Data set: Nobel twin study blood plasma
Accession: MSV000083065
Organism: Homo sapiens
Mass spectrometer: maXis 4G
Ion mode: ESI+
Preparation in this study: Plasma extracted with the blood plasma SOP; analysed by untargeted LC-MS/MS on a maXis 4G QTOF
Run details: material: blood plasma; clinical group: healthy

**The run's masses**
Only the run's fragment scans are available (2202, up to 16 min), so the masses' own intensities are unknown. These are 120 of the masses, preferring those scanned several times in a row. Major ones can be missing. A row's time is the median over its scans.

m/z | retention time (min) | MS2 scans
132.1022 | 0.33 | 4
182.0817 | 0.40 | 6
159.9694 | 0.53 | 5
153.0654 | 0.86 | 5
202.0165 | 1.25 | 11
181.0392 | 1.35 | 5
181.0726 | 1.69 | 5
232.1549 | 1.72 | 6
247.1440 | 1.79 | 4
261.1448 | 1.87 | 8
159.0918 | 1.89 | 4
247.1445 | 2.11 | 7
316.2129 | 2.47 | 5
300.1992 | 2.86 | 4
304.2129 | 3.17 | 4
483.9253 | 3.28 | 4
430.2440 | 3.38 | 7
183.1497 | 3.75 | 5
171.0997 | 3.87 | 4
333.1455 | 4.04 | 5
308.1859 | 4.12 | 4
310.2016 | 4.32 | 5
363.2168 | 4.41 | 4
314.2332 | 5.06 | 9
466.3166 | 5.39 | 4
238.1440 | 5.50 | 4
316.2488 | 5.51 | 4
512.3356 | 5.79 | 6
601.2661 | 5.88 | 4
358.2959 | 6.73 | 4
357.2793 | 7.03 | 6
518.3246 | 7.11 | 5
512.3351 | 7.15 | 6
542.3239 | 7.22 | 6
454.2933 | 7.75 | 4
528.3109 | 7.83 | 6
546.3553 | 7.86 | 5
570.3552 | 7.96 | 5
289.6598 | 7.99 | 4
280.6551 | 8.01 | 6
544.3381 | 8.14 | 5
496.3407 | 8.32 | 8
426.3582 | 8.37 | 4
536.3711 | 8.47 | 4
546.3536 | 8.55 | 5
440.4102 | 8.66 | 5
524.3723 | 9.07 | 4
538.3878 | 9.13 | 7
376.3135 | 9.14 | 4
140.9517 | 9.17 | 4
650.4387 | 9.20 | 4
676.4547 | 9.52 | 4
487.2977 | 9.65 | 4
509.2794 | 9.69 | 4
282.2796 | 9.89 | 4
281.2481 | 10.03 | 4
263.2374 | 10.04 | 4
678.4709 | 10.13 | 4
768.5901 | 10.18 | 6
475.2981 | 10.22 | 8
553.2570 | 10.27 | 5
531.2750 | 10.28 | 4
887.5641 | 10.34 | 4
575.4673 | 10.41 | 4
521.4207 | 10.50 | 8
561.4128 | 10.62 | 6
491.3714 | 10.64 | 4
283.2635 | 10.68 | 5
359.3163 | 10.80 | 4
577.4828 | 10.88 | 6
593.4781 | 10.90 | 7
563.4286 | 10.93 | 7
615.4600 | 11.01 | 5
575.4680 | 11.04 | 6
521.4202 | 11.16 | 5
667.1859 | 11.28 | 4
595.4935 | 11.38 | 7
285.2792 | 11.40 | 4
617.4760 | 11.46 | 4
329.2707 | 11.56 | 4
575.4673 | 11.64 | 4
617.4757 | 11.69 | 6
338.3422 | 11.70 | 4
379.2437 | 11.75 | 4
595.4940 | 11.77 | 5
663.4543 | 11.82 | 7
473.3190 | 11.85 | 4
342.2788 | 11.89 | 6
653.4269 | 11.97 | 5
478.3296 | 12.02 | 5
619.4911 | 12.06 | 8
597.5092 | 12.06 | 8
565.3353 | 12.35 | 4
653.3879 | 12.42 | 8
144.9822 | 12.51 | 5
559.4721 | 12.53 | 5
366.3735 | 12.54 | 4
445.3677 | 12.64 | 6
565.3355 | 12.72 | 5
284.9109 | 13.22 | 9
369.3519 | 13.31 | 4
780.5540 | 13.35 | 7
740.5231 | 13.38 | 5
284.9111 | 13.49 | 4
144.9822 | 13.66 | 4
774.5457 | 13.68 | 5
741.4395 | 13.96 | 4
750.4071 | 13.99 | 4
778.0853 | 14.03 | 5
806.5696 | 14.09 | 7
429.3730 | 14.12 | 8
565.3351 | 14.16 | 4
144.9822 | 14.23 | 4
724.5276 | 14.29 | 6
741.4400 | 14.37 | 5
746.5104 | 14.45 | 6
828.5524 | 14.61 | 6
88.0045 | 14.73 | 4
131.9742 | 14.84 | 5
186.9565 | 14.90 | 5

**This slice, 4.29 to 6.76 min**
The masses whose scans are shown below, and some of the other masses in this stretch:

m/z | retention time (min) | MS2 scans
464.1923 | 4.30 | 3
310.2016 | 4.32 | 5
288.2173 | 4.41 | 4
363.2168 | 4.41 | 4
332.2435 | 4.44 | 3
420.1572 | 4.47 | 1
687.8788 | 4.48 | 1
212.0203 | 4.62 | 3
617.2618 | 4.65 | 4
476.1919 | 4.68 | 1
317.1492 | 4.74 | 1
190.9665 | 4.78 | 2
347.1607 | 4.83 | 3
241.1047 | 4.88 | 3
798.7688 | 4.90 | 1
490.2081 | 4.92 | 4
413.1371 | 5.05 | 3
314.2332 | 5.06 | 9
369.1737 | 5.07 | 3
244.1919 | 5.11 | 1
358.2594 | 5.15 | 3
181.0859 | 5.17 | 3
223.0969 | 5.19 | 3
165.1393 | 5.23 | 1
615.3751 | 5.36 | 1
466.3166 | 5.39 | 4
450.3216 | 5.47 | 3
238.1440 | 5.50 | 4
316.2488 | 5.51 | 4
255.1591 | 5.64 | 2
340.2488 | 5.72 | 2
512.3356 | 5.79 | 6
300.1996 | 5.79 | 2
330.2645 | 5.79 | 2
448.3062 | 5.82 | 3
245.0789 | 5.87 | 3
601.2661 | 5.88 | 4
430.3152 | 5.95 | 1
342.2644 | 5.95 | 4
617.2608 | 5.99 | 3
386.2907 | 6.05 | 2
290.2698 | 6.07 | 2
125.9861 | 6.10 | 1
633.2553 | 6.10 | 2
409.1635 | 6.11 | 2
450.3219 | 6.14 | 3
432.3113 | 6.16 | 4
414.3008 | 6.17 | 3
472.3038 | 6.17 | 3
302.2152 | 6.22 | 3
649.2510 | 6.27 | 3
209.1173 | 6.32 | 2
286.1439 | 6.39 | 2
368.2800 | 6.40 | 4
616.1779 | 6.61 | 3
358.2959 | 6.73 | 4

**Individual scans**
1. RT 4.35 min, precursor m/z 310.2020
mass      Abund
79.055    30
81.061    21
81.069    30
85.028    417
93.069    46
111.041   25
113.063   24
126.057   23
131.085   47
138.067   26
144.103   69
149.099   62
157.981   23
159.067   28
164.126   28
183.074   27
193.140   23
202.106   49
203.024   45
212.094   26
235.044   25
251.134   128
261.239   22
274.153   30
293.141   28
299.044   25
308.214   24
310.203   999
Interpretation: The ion is C17H28NO4+. Estimated probability 0.90. Likely class: Fatty Acyls.
Peaks:
- m/z 79.055 C6H7+
- m/z 85.028 C4H5O2+
- m/z 93.069 C7H9+
- m/z 144.103 C7H14NO2+
- m/z 310.203 C17H28NO4+ precursor

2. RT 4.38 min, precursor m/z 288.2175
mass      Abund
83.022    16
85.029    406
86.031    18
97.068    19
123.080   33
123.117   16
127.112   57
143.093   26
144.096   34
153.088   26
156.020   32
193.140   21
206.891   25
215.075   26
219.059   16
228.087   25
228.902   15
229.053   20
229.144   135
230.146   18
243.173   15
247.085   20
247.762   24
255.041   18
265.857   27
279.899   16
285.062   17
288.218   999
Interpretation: The ion is C15H30NO4+. Estimated probability 1.00. Likely class: Fatty Acyls.
Peaks:
- m/z 85.029 C4H5O2+
- m/z 127.112 C8H15O+
- m/z 229.144 C12H21O4+
- m/z 288.218 C15H30NO4+ precursor

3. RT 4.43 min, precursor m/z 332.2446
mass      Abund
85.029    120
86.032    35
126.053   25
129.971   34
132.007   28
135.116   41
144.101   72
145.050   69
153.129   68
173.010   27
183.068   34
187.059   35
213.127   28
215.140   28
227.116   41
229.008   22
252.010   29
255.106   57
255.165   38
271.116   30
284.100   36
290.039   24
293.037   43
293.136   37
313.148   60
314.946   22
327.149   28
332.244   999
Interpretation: CAR 10:0;O, C17H33NO5, [M+H]+; acylcarnitine by its class-specific fragments.
Peaks:
- m/z 85.029 C4H5O2+
- m/z 145.050 C6H9O4+
- m/z 332.244 C17H34NO5+ precursor

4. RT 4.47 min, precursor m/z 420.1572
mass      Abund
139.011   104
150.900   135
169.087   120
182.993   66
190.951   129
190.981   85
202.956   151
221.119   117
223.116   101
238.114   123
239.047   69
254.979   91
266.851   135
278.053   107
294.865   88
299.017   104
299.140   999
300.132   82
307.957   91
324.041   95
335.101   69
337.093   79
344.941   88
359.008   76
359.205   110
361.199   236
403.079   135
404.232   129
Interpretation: Ion formula probably C20H26N3O5S+. A better scan would help confirm this. Some main peaks are unassigned, so the spectrum may be mixed.

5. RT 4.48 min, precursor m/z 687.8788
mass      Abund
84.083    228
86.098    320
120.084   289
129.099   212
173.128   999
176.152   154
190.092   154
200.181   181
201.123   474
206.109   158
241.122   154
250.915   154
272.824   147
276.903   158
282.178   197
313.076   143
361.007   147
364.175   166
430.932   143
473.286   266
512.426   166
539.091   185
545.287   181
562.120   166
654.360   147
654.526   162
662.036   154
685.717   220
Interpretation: Unknown.

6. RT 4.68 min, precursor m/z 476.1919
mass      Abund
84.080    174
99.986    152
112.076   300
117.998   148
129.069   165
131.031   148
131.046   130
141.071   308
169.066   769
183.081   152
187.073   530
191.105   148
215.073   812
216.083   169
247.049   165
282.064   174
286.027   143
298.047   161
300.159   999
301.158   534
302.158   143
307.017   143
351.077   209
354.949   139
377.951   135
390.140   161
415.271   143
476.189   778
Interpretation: Precursor loses C6H8O6 to 300.159. Small ions: 112.076 C6H10NO+.

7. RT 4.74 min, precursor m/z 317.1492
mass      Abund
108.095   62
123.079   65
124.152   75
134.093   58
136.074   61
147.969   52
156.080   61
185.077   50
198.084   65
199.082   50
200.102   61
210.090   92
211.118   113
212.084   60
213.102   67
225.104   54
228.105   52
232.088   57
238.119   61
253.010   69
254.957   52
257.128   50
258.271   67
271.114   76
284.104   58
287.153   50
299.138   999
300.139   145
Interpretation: The ion is C17H21N2O4+. A better scan would help confirm this.

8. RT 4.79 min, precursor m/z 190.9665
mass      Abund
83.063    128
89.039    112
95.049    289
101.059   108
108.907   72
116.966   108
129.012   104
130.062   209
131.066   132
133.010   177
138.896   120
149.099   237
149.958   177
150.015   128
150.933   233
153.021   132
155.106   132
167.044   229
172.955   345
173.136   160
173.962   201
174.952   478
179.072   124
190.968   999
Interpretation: Precursor loses H2O to 172.955, C2H2O3 to 116.966.

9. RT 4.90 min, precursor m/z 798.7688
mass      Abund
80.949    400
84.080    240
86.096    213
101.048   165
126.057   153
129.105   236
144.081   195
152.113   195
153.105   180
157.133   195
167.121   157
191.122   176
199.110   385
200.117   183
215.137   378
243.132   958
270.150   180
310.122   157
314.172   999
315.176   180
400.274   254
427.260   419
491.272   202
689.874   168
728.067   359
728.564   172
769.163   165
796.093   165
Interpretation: Small ions: 144.081 C10H10N+, 86.096 C5H12N+.

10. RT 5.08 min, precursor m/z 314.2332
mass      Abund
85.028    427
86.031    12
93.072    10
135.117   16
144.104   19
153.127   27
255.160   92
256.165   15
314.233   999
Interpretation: The ion is C17H32NO4+. Estimated probability 1.00. Likely class: Fatty Acyls.
Peaks:
- m/z 85.028 C4H5O2+
- m/z 153.127 C10H17O+
- m/z 255.160 C14H23O4+
- m/z 314.233 C17H32NO4+ precursor

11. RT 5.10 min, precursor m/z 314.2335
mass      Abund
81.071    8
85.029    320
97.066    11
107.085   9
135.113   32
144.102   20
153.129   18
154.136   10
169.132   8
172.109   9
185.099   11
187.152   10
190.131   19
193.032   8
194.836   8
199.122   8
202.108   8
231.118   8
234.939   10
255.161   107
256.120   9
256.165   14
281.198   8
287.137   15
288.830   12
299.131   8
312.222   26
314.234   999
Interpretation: Fragments are those of a acylcarnitine. Mass fits CAR 10:1, C17H31NO4, as [M+H]+.
Peaks:
- m/z 85.029 C4H5O2+
- m/z 144.102 C7H14NO2+
- m/z 314.234 C17H32NO4+ precursor

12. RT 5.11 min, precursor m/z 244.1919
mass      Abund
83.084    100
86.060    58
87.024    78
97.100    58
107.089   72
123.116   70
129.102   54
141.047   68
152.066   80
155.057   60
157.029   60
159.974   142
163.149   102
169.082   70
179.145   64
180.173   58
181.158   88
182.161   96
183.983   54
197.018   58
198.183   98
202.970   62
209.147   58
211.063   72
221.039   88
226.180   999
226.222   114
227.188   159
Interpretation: The ion is C13H26NO3+. A better scan would help confirm this. Estimated probability 0.93.
Peaks:
- m/z 86.060 C4H8NO+
- m/z 123.116 C9H15+
- m/z 226.180 C13H24NO2+

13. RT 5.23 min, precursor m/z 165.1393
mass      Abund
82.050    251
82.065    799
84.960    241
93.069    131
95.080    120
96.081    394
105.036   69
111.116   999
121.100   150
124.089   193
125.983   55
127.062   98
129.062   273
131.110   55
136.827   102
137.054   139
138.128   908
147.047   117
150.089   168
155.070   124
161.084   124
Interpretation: Likely formula C10H16N2 ([M+H]+, ion C10H17N2+). A better scan would help confirm this. Estimated probability 0.75.
Peaks:
- m/z 82.065 C5H8N+
- m/z 93.069 C7H9+
- m/z 96.081 C6H10N+
- m/z 111.116 C8H15+
- m/z 138.128 C9H16N+

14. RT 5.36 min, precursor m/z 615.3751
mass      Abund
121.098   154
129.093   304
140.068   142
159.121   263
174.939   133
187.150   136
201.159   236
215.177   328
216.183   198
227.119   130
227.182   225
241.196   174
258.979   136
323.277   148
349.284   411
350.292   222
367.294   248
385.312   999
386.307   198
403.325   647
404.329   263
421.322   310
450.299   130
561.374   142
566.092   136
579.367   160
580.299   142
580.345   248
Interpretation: The ion is C32H55O11+. A better scan would help confirm this. Some main peaks are unassigned, so the spectrum may be mixed.

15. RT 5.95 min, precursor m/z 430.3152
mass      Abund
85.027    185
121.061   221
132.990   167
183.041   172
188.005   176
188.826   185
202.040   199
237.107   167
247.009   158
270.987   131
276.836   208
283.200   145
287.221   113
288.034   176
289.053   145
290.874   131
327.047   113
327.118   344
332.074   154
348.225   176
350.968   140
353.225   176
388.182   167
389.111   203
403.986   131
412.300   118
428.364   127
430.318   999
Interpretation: Ion formula probably C23H44NO6+. A better scan would help confirm this. Some main peaks are unassigned, so the spectrum may be mixed.

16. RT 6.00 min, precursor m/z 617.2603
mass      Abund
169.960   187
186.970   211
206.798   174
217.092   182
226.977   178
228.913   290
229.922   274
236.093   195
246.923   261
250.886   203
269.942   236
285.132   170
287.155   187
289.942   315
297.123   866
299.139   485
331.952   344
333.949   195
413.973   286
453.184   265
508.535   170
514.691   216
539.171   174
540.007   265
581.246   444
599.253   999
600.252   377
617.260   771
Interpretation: Ion formula probably C33H37N4O8+. A better scan would help confirm this.

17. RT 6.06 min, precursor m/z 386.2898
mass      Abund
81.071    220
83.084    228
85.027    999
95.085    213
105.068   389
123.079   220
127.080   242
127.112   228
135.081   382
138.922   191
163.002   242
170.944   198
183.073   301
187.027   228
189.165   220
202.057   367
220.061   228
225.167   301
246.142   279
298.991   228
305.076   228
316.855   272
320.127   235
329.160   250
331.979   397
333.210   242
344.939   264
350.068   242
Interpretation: Small ions: 135.081 C9H11O+, 127.112 C8H15O+, 95.085 C7H11+, 81.071 C6H9+.

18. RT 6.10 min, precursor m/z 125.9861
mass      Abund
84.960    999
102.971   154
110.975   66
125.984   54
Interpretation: Reads as calcium adduct ion (CaC3H4NO2+). Estimated probability 0.65.

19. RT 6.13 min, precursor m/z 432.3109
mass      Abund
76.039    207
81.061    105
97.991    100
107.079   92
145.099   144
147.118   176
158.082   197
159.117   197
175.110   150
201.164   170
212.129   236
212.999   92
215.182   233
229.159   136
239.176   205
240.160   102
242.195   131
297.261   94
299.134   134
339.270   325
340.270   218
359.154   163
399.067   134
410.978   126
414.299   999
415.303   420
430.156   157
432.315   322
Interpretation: The ion is C26H42NO4+.

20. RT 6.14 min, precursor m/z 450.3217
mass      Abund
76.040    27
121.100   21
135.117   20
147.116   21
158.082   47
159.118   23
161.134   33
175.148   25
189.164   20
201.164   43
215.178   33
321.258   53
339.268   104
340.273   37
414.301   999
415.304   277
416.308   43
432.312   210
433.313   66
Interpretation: C26H43NO5, seen as [M+H]+. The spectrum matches Glycoursodeoxycholic acid, C1CC2(C)C(C(C)CCC(=O)NCC(=O)O)CCC2C2C(O)CC3CC(O)CCC3(C)C12 (MSI level 2). Belongs to Steroids and steroid derivatives.
Peaks:
- m/z 121.100 C9H13+
- m/z 135.117 C10H15+
- m/z 147.116 C11H15+
- m/z 158.082 C7H12NO3+
- m/z 161.134 C12H17+
- m/z 175.148 C13H19+
- m/z 189.164 C14H21+
- m/z 201.164 C15H21+
- m/z 321.258 C24H33+
- m/z 339.268 C24H35O+
- m/z 414.301 C26H40NO3+
- m/z 432.312 C26H42NO4+

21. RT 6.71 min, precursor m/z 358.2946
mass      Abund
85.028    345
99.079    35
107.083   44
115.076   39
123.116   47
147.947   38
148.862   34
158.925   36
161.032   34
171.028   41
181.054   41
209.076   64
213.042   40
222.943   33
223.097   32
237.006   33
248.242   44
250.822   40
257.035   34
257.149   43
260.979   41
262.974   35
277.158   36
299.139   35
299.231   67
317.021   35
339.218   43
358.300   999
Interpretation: Small ions: 115.076 C6H11O2+, 85.028 C4H5O2+.

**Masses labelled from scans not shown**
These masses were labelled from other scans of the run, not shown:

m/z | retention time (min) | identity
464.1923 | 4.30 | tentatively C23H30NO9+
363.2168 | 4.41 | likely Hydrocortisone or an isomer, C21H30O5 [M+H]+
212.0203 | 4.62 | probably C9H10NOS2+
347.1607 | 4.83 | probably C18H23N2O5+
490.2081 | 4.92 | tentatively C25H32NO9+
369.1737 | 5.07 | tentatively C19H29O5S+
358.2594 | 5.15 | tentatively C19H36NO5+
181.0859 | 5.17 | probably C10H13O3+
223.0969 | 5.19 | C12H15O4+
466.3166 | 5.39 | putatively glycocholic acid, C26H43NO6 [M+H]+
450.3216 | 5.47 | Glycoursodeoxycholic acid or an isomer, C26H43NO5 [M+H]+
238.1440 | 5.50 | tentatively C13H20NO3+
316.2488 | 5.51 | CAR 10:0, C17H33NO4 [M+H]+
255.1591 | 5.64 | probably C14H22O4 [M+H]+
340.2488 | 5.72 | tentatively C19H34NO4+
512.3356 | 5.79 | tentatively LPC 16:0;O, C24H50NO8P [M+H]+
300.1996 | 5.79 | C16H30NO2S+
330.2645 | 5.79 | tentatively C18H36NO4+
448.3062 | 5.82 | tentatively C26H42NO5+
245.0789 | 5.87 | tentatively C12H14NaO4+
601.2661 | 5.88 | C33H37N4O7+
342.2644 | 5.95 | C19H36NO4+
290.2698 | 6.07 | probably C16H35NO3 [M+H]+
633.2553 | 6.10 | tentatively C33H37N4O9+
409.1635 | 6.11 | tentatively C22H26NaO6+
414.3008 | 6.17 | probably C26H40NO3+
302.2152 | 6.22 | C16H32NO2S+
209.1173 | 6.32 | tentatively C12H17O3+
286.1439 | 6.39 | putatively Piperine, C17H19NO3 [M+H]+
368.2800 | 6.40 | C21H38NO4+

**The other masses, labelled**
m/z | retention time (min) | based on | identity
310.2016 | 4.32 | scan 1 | C17H28NO4+
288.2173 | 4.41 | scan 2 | C15H30NO4+
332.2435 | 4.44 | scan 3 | CAR 10:0;O, C17H33NO5 [M+H]+
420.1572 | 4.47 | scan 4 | tentatively C20H26N3O5S+ (the spectrum may be mixed)
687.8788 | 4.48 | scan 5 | not assigned
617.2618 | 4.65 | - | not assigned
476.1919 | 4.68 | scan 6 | not assigned
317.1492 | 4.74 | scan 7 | probably C17H21N2O4+
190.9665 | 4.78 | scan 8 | not assigned
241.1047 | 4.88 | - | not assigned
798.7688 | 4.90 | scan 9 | not assigned
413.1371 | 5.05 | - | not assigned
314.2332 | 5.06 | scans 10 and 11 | CAR 10:1, C17H31NO4 [M+H]+
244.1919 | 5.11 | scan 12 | probably C13H26NO3+
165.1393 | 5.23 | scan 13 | probably C10H16N2 [M+H]+
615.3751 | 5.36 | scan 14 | probably C32H55O11+ (the spectrum may be mixed)
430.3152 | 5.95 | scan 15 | tentatively C23H44NO6+ (the spectrum may be mixed)
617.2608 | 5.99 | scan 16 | tentatively C33H37N4O8+
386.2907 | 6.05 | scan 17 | not assigned
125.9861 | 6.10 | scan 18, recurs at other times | probably a calcium adduct ion (perhaps background, or a peak's tail)
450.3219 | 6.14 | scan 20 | putatively Glycoursodeoxycholic acid, C26H43NO5 [M+H]+
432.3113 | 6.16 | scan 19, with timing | probably [M+H-H2O]+ of the molecule that gives 450.3219 (putatively Glycoursodeoxycholic acid)
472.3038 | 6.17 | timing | probably [M+Na]+ of the molecule that gives 450.3219 (putatively Glycoursodeoxycholic acid)
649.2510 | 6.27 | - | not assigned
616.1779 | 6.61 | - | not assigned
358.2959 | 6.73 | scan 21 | not assigned

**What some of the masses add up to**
- At 6.14 min, 3 masses probably come from one molecule, putatively Glycoursodeoxycholic acid (C26H43NO5): 450.3219 [M+H]+, 472.3038 [M+Na]+ and 432.3113 [M+H-H2O]+.